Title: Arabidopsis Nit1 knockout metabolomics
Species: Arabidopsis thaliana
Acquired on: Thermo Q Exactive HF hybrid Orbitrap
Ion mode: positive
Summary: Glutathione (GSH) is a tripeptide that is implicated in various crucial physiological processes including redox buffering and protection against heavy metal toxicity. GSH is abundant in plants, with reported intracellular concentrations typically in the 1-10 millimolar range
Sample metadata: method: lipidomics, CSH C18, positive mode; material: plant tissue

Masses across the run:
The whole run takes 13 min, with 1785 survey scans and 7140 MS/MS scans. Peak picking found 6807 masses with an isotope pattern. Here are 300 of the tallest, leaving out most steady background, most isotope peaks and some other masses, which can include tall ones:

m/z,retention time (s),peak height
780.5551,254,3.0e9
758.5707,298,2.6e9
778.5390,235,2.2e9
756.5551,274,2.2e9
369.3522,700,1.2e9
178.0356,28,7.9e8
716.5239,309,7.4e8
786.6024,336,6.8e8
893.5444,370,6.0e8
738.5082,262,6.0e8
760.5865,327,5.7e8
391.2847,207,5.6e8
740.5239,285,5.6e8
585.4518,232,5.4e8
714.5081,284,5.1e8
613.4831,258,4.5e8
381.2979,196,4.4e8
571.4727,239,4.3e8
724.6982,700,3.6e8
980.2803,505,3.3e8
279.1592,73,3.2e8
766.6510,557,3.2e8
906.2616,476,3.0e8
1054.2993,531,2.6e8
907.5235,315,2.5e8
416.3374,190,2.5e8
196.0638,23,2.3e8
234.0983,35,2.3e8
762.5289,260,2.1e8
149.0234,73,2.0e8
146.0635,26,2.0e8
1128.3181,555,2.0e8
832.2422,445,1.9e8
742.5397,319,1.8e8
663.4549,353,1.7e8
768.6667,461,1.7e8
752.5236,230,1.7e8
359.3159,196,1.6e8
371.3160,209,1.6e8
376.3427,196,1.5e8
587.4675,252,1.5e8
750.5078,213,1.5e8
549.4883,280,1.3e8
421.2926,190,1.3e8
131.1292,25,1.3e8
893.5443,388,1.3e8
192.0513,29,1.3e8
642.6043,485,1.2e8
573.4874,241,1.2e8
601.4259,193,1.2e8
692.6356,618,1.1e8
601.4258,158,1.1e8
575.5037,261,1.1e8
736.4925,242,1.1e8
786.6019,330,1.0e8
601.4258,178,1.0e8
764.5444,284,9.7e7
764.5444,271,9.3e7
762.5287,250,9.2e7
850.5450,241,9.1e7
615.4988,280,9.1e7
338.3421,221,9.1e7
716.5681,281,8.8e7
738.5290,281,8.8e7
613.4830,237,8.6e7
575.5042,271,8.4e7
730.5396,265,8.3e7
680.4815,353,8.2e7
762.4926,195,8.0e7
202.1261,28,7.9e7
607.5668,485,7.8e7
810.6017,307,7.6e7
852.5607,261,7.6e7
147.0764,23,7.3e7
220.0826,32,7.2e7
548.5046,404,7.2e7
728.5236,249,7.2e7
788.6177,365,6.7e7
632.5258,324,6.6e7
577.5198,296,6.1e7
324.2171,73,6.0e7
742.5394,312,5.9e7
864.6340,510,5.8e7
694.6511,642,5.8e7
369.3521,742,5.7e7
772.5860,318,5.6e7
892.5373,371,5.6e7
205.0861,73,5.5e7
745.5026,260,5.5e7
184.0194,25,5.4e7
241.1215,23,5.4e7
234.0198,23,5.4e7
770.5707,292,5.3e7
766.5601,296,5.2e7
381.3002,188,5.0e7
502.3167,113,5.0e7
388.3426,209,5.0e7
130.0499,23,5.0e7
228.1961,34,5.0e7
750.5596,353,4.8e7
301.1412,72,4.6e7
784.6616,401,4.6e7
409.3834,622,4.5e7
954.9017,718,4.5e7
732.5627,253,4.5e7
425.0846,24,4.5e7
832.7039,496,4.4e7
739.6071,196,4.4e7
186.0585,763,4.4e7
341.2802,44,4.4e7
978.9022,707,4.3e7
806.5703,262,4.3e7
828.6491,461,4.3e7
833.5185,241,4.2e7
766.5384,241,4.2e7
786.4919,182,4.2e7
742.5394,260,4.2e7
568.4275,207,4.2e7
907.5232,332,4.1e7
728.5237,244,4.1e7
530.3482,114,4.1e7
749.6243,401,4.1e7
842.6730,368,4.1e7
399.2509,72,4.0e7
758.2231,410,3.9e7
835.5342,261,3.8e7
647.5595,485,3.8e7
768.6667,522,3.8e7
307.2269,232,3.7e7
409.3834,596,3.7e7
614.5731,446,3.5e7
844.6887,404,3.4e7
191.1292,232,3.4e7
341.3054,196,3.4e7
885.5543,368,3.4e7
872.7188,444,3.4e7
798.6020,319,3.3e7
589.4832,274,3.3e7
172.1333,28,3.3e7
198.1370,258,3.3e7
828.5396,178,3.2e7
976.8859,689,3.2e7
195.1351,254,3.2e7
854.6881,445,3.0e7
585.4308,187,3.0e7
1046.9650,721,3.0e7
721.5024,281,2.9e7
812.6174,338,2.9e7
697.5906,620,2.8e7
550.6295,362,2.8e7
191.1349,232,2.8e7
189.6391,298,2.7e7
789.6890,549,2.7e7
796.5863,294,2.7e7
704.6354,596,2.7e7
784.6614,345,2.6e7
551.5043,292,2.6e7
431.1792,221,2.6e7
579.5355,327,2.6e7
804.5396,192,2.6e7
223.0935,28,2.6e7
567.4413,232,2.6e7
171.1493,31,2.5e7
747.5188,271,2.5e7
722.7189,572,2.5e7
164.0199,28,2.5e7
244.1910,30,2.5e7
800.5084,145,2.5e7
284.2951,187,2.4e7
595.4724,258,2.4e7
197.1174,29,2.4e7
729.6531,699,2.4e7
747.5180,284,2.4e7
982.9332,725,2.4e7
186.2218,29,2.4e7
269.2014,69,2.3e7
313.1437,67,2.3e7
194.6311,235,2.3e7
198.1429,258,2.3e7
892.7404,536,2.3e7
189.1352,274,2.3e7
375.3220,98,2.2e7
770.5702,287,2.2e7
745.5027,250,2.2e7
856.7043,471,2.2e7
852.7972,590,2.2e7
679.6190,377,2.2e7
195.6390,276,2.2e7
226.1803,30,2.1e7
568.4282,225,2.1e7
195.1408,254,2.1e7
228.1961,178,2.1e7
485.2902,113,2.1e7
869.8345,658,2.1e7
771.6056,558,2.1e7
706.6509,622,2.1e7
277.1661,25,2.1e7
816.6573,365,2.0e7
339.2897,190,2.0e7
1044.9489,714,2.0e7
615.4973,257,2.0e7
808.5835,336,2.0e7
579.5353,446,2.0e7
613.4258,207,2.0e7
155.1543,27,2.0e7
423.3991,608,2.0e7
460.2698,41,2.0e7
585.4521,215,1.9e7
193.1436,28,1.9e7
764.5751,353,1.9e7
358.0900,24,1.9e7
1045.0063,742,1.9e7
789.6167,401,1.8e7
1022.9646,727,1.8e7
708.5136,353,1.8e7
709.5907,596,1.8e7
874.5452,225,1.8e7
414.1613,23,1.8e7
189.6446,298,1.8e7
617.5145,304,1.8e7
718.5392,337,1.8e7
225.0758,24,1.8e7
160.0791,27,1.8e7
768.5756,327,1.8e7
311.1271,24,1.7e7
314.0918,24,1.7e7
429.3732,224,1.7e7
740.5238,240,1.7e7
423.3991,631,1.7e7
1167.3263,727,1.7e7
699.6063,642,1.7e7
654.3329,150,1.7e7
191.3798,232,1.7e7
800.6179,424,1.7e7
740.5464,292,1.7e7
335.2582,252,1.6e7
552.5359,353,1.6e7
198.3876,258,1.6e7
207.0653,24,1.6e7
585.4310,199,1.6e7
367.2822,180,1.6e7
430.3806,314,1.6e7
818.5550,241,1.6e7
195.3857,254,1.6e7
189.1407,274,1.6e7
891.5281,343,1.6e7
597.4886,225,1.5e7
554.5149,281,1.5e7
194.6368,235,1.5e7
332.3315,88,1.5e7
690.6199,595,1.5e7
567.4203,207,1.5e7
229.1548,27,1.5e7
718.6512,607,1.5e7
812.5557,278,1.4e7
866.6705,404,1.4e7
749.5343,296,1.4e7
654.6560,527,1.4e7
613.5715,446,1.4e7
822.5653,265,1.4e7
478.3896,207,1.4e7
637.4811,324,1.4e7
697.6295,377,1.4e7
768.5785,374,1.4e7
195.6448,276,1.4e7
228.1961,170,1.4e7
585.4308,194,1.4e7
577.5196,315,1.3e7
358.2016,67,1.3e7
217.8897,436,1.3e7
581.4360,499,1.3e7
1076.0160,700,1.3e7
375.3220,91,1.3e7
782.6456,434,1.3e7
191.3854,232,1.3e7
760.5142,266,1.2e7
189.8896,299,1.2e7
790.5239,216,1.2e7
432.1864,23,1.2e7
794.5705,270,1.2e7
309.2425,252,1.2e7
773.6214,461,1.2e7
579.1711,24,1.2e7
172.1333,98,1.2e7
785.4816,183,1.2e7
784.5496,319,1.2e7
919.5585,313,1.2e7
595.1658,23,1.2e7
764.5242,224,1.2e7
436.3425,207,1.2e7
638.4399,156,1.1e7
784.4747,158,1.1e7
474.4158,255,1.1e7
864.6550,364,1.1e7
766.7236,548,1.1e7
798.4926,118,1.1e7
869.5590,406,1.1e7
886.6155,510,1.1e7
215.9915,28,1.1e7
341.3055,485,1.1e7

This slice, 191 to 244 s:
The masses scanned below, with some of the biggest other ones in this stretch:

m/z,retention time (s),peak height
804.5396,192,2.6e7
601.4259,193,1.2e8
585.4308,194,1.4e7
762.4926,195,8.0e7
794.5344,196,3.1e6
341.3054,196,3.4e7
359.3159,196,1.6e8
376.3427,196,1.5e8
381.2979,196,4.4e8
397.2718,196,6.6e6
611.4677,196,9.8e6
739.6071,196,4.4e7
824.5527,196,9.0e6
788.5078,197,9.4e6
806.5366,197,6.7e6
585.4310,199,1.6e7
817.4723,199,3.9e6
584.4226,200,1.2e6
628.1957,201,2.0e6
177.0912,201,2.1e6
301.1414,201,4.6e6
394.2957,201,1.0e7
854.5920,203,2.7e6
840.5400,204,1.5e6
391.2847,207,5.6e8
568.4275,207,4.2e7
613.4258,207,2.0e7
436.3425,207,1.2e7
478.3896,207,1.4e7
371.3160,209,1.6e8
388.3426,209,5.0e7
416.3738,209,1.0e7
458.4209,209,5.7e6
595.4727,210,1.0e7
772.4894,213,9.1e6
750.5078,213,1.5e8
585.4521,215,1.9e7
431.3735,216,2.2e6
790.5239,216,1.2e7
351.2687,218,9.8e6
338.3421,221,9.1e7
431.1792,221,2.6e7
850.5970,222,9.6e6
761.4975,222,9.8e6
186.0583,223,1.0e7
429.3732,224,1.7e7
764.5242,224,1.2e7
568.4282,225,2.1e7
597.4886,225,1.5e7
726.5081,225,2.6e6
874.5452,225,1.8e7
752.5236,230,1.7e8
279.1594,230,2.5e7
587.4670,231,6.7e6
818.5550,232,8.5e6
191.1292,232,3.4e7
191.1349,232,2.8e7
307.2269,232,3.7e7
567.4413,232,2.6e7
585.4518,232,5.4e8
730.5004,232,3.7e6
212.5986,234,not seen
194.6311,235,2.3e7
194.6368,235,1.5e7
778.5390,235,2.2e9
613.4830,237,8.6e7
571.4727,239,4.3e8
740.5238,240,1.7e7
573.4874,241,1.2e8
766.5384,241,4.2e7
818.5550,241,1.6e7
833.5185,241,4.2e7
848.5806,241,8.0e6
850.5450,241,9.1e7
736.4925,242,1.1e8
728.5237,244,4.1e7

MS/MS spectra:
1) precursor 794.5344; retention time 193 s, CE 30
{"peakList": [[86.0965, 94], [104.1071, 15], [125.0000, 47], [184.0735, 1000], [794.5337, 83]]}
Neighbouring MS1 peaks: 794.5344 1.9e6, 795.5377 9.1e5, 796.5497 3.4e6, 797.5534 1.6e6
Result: Probably PC 36:6;O, C44H76NO9P, as [M+H]+. (p = 0.87).
Assigned peaks: m/z 794.5337 C44H77NO9P+ (precursor); m/z 184.0735 C5H15NO4P+; m/z 125.0000 C2H6O4P+; m/z 86.0965 C5H12N+

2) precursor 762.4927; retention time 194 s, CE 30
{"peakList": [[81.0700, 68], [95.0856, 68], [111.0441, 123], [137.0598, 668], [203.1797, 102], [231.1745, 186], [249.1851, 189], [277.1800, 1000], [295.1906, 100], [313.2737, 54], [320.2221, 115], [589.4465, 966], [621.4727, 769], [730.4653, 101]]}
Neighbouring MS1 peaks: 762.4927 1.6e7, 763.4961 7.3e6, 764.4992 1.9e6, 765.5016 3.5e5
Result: [M+H]+ of C39H72NO11P; a weak lead is CCCCCCCCCCCCCC(=O)OCC(COP(=O)(O)OCCN)OC(=O)CCCC=CCC1C(O)CC(O)C1C=CC(O)CCCCC or something close to it. (p = 0.51). Likely class: Glycerophospholipids. Another ion of the same compound would help confirm this.
Assigned peaks: m/z 730.4653 C38H69NO10P+ loss of CH4O; m/z 621.4727 C37H65O7+; m/z 589.4465 C36H61O6+; m/z 320.2221 C19H30NO3+; m/z 313.2737 C19H37O3+; m/z 295.1906 C17H27O4+; m/z 277.1800 C17H25O3+; m/z 249.1851 C16H25O2+; m/z 231.1745 C16H23O+; m/z 203.1797 C15H23+; m/z 137.0598 C8H9O2+; m/z 111.0441 C6H7O2+; m/z 95.0856 C7H11+; m/z 81.0700 C6H9+

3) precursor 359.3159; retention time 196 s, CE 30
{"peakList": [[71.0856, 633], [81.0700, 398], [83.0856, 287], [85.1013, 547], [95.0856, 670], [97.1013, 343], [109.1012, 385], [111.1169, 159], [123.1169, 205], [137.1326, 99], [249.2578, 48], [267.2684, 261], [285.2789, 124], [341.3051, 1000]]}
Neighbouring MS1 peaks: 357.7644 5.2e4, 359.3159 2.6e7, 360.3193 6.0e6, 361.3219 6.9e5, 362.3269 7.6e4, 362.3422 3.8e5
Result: C21H42O4, [M+H]+: MG 18:0 or an isomer (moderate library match). (monoacylglycerol).
Assigned peaks: m/z 341.3051 C21H41O3+ loss of H2O; m/z 285.2789 C18H37O2+ loss of C3H6O2; m/z 267.2684 C18H35O+ loss of C3H8O3; m/z 249.2578 C18H33+; m/z 137.1326 C10H17+; m/z 123.1169 C9H15+; m/z 111.1169 C8H15+; m/z 109.1012 C8H13+; m/z 97.1013 C7H13+; m/z 95.0856 C7H11+; m/z 85.1013 C6H13+; m/z 83.0856 C6H11+; m/z 81.0700 C6H9+; m/z 71.0856 C5H11+

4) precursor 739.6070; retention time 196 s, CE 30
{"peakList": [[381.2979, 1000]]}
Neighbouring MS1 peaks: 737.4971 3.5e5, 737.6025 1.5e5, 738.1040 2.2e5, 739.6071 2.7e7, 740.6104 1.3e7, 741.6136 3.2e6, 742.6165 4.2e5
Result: Elutes with scan 3, and together they fit one molecule, C21H42O4, as [M+H]+ there and [2M+Na]+ here. Tentatively the lipid MG 18:0 (C21H42O4, [2M+Na]+). Another ion of the same compound would help confirm this. (p = 0.70).
Assigned peaks: m/z 381.2979 C21H42NaO4+

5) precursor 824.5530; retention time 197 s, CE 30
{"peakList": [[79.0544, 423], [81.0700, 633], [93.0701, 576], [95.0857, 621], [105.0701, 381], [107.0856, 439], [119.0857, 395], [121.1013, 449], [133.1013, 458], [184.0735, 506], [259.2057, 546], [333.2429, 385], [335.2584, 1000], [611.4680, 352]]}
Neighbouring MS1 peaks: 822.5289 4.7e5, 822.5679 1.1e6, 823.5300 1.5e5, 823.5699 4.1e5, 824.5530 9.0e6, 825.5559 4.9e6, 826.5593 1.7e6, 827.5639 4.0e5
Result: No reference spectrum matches. Formula: undetermined. Low-mass fragments fit 133.1013 C10H13+, 121.1013 C9H13+, 119.0857 C9H11+, 107.0856 C8H11+, 105.0701 C8H9+, 95.0857 C7H11+, 93.0701 C7H9+, 81.0700 C6H9+, 79.0544 C6H7+.

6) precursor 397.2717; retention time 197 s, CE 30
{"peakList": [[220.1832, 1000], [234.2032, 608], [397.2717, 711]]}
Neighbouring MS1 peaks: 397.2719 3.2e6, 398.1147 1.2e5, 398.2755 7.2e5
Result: Comes out with scan 3, and together they fit one molecule, C21H42O4, as [M+H]+ there and [M+K]+ here. That would make the ion C21H42KO4+.

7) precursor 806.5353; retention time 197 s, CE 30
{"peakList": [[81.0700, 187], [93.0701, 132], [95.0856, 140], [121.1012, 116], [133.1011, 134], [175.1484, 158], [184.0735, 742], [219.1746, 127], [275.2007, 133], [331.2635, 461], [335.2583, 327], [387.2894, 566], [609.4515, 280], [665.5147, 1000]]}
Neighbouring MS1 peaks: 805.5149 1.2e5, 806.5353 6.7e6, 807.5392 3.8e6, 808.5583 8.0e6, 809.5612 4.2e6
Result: Best ion formula, uncertain: C45H77NO9P+. (p = 0.86). Likely class: Glycerophospholipids.
Assigned peaks: m/z 665.5147 C43H69O5+; m/z 387.2894 C25H39O3+; m/z 335.2583 C21H35O3+; m/z 331.2635 C22H35O2+; m/z 275.2007 C18H27O2+; m/z 219.1746 C15H23O+; m/z 184.0735 C5H15NO4P+; m/z 175.1484 C13H19+; m/z 133.1011 C10H13+; m/z 121.1012 C9H13+; m/z 95.0856 C7H11+; m/z 93.0701 C7H9+; m/z 81.0700 C6H9+

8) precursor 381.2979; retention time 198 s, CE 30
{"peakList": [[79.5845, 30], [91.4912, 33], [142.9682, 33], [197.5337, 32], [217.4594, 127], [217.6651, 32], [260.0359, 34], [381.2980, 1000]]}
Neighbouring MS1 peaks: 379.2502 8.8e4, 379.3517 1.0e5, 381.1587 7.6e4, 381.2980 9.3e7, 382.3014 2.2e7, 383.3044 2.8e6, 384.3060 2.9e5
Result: Appears at about the same time as scan 3, and the two masses fit one molecule, C21H42O4, as [M+H]+ there and [M+Na]+ here. That would make the ion C21H42NaO4+.

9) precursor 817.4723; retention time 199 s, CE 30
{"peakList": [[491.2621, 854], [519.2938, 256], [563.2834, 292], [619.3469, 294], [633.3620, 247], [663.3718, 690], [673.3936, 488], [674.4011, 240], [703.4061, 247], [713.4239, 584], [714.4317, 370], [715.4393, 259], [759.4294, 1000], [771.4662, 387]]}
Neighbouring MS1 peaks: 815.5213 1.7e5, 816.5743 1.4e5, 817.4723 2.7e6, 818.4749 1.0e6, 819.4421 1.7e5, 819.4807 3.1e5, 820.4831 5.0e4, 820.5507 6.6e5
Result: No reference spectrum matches. Formula: undetermined. Losses from the precursor: CH2O2 to 771.4662.

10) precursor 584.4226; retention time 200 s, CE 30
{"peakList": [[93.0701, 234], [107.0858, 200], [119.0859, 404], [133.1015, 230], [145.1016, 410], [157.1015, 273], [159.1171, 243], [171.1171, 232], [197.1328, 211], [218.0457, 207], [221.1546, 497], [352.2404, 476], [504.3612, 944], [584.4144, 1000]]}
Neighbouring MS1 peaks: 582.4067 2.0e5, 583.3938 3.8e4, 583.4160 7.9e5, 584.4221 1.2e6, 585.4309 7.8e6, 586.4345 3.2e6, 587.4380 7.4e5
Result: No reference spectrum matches. Formula: undetermined. Low-mass fragments fit 171.1171 C13H15+, 159.1171 C12H15+, 157.1015 C12H13+, 145.1016 C11H13+, 133.1015 C10H13+, 119.0859 C9H11+, 107.0858 C8H11+, 93.0701 C7H9+.

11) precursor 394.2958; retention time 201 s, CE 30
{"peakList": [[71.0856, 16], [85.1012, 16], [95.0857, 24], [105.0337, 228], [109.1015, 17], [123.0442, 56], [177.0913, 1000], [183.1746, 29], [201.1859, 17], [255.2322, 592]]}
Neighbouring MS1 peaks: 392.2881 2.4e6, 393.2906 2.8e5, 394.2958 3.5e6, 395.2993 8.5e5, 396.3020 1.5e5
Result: The ion is C23H40NO4+. (p = 1.00). Likely class: Benzene and substituted derivatives.
Assigned peaks: m/z 255.2322 C16H31O2+; m/z 177.0913 C11H13O2+; m/z 123.0442 C7H7O2+; m/z 105.0337 C7H5O+

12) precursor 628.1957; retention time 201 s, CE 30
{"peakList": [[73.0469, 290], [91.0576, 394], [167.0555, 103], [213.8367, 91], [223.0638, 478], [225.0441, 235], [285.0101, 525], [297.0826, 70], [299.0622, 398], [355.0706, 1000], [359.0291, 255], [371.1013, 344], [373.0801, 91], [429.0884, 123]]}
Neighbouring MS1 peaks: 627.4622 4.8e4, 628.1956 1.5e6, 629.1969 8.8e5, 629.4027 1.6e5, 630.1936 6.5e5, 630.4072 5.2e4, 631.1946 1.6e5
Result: Likely siloxane background ion. (p = 0.95)

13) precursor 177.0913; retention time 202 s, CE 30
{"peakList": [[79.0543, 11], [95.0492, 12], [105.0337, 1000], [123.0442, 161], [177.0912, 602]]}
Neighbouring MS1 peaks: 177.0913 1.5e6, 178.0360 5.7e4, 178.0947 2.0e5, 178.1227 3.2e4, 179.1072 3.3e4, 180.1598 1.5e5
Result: Elutes with scan 11, whose fragments include this mass, so it may be a piece broken off in the ion source. From this scan alone: The ion is C11H13O2+. (p = 0.99). Likely class: Benzene and substituted derivatives.
Assigned peaks: m/z 177.0912 C11H13O2+ (precursor); m/z 123.0442 C7H7O2+ loss of C4H6; m/z 105.0337 C7H5O+ loss of C4H8O

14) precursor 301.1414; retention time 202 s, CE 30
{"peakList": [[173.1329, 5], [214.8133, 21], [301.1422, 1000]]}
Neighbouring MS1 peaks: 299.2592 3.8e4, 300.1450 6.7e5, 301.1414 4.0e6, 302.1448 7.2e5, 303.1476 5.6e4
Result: The ion is C16H22NaO4+. Another ion of the same compound would help confirm this.

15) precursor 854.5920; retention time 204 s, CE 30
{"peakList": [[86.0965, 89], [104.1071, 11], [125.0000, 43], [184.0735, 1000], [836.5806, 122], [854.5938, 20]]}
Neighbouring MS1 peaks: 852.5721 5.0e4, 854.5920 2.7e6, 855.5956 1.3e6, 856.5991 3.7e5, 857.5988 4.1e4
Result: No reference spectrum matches. Formula: undetermined. Losses from the precursor: H2O to 836.5806. Low-mass fragments fit 86.0965 C5H12N+.

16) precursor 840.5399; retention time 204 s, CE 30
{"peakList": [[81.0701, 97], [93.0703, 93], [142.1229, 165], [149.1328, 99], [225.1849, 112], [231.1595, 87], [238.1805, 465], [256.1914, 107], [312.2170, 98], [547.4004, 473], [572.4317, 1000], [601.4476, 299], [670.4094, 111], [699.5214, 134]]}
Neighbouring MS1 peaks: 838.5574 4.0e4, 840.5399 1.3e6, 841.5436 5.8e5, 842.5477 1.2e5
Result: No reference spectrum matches. Formula: undetermined. Losses from the precursor: C2H8NO4P to 699.5214. Low-mass fragments fit 149.1328 C11H17+, 142.1229 C8H16NO+, 93.0703 C7H9+, 81.0701 C6H9+.

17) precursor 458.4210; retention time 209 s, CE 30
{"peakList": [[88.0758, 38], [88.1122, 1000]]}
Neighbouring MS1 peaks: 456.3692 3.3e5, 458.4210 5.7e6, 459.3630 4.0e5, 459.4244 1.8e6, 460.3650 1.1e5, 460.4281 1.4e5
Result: The ion is C27H56NO4+. (p = 0.92).
Assigned peaks: m/z 88.1122 C5H14N+

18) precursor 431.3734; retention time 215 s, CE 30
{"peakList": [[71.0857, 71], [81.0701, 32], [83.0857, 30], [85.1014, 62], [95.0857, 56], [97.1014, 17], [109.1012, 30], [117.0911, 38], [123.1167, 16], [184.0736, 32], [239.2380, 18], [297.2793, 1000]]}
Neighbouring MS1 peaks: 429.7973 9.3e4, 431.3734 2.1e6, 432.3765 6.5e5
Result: Likely formula C25H50O5 ([M+H]+, ion C25H51O5+). (p = 0.99). Likely class: Fatty Acyls.
Assigned peaks: m/z 297.2793 C19H37O2+; m/z 95.0857 C7H11+; m/z 85.1014 C6H13+; m/z 71.0857 C5H11+
Possible structures for C25H50O5 [M+H]+ (probability): CCCCCCCCCCCCCCCC(=O)OCC(C)OCC(C)OCC(C)O (in silico): 14%; CCCCCCCCCCCCCCCC(=O)OC(C)COC(C)COC(C)CO: 8%; other: 78%

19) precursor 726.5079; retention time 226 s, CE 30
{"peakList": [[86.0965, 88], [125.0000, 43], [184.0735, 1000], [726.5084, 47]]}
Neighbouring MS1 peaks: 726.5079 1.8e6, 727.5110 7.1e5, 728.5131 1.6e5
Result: Likely formula C40H72NO8P ([M+H]+, ion C40H73NO8P+). (p = 0.97). Likely class: Glycerophospholipids.
Assigned peaks: m/z 726.5084 C40H73NO8P+ (precursor); m/z 184.0735 C5H15NO4P+; m/z 125.0000 C2H6O4P+; m/z 86.0965 C5H12N+

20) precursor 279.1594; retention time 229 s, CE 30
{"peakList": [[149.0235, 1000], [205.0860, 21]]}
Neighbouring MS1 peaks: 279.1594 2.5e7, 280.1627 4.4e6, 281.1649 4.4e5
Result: [M+H]+ of C16H22O4; a weak lead is Dibutyl phthalate, CCCCOC(=O)c1ccccc1C(=O)OCCCC or something close to it. (p = 0.63). Likely class: Benzene and substituted derivatives.
Assigned peaks: m/z 149.0235 C8H5O3+
Possible structures for C16H22O4 [M+H]+ (probability): Dibutyl phthalate, CCCCOC(=O)c1ccccc1C(=O)OCCCC: 48%; Diisobutyl phthalate, CC(C)COC(=O)c1ccccc1C(=O)OCC(C)C: 7%; Octyl hydrogen phthalate, CCCCCCCCOC(=O)c1ccccc1C(=O)O: 5%; MEHP, CCCCC(CC)COC(=O)c1ccccc1C(=O)O: 4%; other: 36%

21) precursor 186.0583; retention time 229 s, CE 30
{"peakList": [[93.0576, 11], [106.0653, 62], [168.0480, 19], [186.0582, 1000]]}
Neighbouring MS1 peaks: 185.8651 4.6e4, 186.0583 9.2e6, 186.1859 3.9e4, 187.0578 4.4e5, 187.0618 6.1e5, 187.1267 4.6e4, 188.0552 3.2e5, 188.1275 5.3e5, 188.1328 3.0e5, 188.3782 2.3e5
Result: Best ion formula, uncertain: C8H12NO2S+. This spectrum alone may not be enough to confirm it. (p = 0.79).
Assigned peaks: m/z 186.0582 C8H12NO2S+ (precursor); m/z 168.0480 C8H10NOS+ loss of H2O; m/z 106.0653 C7H8N+ loss of CH4O2S; m/z 93.0576 C6H7N+•

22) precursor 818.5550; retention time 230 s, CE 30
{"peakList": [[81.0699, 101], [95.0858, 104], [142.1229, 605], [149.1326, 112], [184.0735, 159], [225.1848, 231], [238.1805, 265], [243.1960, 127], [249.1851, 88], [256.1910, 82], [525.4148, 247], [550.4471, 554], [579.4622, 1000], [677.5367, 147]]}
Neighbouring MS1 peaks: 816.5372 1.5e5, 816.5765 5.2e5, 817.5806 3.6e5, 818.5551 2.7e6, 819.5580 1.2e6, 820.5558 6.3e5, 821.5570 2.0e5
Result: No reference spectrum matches. Formula: undetermined. Losses from the precursor: C2H8NO4P to 677.5367. Low-mass fragments fit 149.1326 C11H17+, 142.1229 C8H16NO+, 95.0858 C7H11+, 81.0699 C6H9+.

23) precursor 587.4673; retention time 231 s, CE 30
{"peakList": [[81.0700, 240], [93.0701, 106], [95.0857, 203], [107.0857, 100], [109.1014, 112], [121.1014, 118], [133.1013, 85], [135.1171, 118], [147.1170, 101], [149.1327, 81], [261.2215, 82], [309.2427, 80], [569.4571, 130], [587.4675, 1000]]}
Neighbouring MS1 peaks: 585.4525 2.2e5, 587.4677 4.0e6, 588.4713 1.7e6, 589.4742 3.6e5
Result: Best ion formula, uncertain: C37H63O5+. (p = 0.88). Likely class: Glycerolipids.
Assigned peaks: m/z 587.4675 C37H63O5+ (precursor); m/z 569.4571 C37H61O4+ loss of H2O; m/z 309.2427 C19H33O3+; m/z 261.2215 C18H29O+; m/z 149.1327 C11H17+; m/z 147.1170 C11H15+; m/z 135.1171 C10H15+; m/z 133.1013 C10H13+; m/z 121.1014 C9H13+; m/z 109.1014 C8H13+; m/z 107.0857 C8H11+; m/z 95.0857 C7H11+; m/z 93.0701 C7H9+; m/z 81.0700 C6H9+

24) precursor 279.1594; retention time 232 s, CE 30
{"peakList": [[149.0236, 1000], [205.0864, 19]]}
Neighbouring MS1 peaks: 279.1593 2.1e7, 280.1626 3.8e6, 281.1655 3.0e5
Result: [M+H]+ of C16H22O4; a weak lead is Dibutyl phthalate, CCCCOC(=O)c1ccccc1C(=O)OCCCC or something close to it. (p = 0.61). Likely class: Benzene and substituted derivatives.
Assigned peaks: m/z 149.0236 C8H5O3+
Possible structures for C16H22O4 [M+H]+ (probability): Dibutyl phthalate, CCCCOC(=O)c1ccccc1C(=O)OCCCC: 47%; Diisobutyl phthalate, CC(C)COC(=O)c1ccccc1C(=O)OCC(C)C: 7%; Octyl hydrogen phthalate, CCCCCCCCOC(=O)c1ccccc1C(=O)O: 6%; MEHP, CCCCC(CC)COC(=O)c1ccccc1C(=O)O: 4%; other: 36%

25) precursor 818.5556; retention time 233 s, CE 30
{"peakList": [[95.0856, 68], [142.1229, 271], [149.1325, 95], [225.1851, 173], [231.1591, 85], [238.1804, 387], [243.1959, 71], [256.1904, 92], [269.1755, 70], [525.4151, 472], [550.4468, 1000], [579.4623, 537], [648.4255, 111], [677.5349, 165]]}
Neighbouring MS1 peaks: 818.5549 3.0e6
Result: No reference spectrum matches. Formula: undetermined. Losses from the precursor: C2H8NO4P to 677.5349. Low-mass fragments fit 149.1325 C11H17+, 142.1229 C8H16NO+, 95.0856 C7H11+.

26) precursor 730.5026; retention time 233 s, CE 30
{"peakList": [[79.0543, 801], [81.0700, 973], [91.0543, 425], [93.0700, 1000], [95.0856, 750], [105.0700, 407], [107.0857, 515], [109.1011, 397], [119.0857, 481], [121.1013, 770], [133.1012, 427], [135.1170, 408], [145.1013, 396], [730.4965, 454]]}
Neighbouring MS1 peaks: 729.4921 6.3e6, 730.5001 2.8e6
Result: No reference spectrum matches. Tentative formulas, best first: C41H68N3O8+ 0.22. Low-mass fragments fit 145.1013 C11H13+, 135.1170 C10H15+, 133.1012 C10H13+, 121.1013 C9H13+, 119.0857 C9H11+, 109.1011 C8H13+, 107.0857 C8H11+, 105.0700 C8H9+, 95.0856 C7H11+, 93.0700 C7H9+, 91.0543 C7H7+, 81.0700 C6H9+, 79.0543 C6H7+.

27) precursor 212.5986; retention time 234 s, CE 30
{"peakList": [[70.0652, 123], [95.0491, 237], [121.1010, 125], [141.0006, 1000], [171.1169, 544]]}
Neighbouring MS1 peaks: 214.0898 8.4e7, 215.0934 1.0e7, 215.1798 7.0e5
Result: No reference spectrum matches. Formula: undetermined.

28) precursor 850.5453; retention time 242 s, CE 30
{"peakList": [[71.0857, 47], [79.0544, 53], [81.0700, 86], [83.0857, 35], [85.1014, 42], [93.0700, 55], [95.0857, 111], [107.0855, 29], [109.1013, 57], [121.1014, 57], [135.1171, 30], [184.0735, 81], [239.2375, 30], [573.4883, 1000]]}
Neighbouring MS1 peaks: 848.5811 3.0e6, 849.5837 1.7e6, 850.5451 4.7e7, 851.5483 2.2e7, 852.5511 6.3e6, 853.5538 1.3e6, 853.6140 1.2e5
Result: Lipid: PI 34:3 (C43H77O13P, [M+NH4]+). Only the total of carbons and double bonds is known.
Assigned peaks: m/z 573.4883 C37H65O4+; m/z 121.1014 C9H13+; m/z 109.1013 C8H13+; m/z 95.0857 C7H11+; m/z 93.0700 C7H9+; m/z 85.1014 C6H13+; m/z 81.0700 C6H9+; m/z 79.0544 C6H7+; m/z 71.0857 C5H11+

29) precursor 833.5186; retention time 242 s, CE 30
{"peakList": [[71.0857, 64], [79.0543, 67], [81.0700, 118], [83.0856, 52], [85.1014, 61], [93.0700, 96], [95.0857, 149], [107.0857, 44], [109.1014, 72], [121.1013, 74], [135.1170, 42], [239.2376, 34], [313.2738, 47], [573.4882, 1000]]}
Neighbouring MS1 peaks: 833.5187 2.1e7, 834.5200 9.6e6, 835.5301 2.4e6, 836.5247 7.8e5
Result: Elutes with scan 28, and together they fit one molecule, C43H77O13P, as [M+NH4]+ there and [M+H]+ here. Tentatively the lipid PI 34:3 (C43H77O13P, [M+H]+). (p = 0.53).
Assigned peaks: m/z 573.4882 C37H65O4+; m/z 313.2738 C19H37O3+; m/z 135.1170 C10H15+; m/z 121.1013 C9H13+; m/z 109.1014 C8H13+; m/z 107.0857 C8H11+; m/z 95.0857 C7H11+; m/z 93.0700 C7H9+; m/z 85.1014 C6H13+; m/z 83.0856 C6H11+; m/z 81.0700 C6H9+; m/z 79.0543 C6H7+; m/z 71.0857 C5H11+

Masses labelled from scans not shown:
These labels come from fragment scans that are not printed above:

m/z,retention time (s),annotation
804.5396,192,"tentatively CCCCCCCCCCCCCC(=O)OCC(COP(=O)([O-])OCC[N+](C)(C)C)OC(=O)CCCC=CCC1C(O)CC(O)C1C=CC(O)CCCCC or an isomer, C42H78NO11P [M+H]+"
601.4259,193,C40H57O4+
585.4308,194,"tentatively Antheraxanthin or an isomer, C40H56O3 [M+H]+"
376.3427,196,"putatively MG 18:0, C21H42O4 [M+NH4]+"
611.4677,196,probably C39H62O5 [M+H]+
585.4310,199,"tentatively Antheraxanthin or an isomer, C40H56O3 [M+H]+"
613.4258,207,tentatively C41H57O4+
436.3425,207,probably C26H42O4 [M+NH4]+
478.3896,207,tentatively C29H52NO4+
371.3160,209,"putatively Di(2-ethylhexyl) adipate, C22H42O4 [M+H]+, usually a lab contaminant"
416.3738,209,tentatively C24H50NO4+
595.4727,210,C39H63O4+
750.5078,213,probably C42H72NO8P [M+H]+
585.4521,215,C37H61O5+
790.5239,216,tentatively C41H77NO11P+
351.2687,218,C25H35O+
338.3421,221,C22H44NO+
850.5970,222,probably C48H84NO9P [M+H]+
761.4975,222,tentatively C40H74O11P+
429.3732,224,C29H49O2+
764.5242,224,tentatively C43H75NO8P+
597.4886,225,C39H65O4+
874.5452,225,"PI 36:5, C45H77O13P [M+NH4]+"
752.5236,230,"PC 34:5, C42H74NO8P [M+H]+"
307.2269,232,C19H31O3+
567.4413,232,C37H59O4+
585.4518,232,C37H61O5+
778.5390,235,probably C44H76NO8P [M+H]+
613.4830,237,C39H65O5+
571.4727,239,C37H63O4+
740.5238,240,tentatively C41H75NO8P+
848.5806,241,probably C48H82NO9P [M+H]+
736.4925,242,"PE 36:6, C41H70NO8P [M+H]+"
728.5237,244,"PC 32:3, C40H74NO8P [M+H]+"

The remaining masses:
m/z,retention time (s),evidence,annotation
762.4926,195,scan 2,"tentatively CCCCCCCCCCCCCC(=O)OCC(COP(=O)(O)OCCN)OC(=O)CCCC=CCC1C(O)CC(O)C1C=CC(O)CCCCC or an isomer, C39H72NO11P [M+H]+"
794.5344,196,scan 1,"likely PC 36:6;O, C44H76NO9P [M+H]+"
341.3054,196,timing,probably [M+H-H2O]+ of the molecule that gives 376.3427 (putatively MG 18:0)
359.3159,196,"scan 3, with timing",probably [M+H]+ of the molecule that gives 376.3427 (putatively MG 18:0)
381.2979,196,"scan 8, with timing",probably [M+Na]+ of the molecule that gives 376.3427 (putatively MG 18:0)
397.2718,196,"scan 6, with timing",probably [M+K]+ of the molecule that gives 376.3427 (putatively MG 18:0)
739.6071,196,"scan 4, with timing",probably [2M+Na]+ of the molecule that gives 376.3427 (putatively MG 18:0)
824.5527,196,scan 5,unknown
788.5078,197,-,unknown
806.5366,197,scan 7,tentatively C45H77NO9P+
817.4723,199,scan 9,unknown
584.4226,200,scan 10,unknown
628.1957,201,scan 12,probably a siloxane background ion
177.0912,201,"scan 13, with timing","C11H13O2+, probably an in-source fragment of the molecule that gives 394.2957 (C23H40NO4+)"
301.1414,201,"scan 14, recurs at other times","probably C16H22NaO4+ (perhaps background, or a peak's tail)"
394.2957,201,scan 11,C23H40NO4+
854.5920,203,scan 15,unknown
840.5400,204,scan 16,unknown
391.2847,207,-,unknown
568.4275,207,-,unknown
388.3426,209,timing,"probably [M+NH4]+ of the molecule that gives 371.3160 (putatively Di(2-ethylhexyl) adipate), usually a lab contaminant"
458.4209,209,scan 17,C27H56NO4+
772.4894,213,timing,probably [M+Na]+ of the molecule that gives 750.5078 (C42H72NO8P)
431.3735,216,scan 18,probably C25H50O5 [M+H]+
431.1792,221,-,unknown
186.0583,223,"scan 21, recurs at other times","tentatively C8H12NO2S+ (perhaps background, or a peak's tail)"
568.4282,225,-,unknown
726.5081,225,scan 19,probably C40H72NO8P [M+H]+
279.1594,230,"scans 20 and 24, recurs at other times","tentatively Dibutyl phthalate or an isomer, C16H22O4 [M+H]+, usually a lab contaminant (perhaps background, or a peak's tail)"
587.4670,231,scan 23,tentatively C37H63O5+
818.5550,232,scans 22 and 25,unknown
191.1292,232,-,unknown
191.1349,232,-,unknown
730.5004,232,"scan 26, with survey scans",probably an isotope peak of 729.4926
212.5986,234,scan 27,unknown
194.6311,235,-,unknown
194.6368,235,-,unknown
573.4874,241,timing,probably an in-source fragment of the molecule that gives 850.5450 (PI 34:3)
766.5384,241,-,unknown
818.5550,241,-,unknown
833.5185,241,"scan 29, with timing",probably [M+H]+ of the molecule that gives 850.5450 (PI 34:3)
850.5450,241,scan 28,"PI 34:3, C43H77O13P [M+NH4]+"

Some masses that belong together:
- At 196 s, 6 masses probably come from one molecule, putatively MG 18:0 (C21H42O4): 376.3427 [M+NH4]+, 359.3159 [M+H]+, 381.2979 [M+Na]+, 397.2718 [M+K]+, 341.3054 [M+H-H2O]+ and 739.6071 [2M+Na]+.
- At 209 s, 2 masses probably come from one molecule, putatively Di(2-ethylhexyl) adipate (C22H42O4), usually a lab contaminant: 371.3160 [M+H]+ and 388.3426 [M+NH4]+.
- At 213 s, 2 masses probably come from one molecule, C42H72NO8P: 750.5078 [M+H]+ and 772.4894 [M+Na]+.
- At 241 s, 3 masses probably come from one molecule, PI 34:3 (C43H77O13P): 850.5450 [M+NH4]+, 833.5185 [M+H]+ and 573.4874 fragment.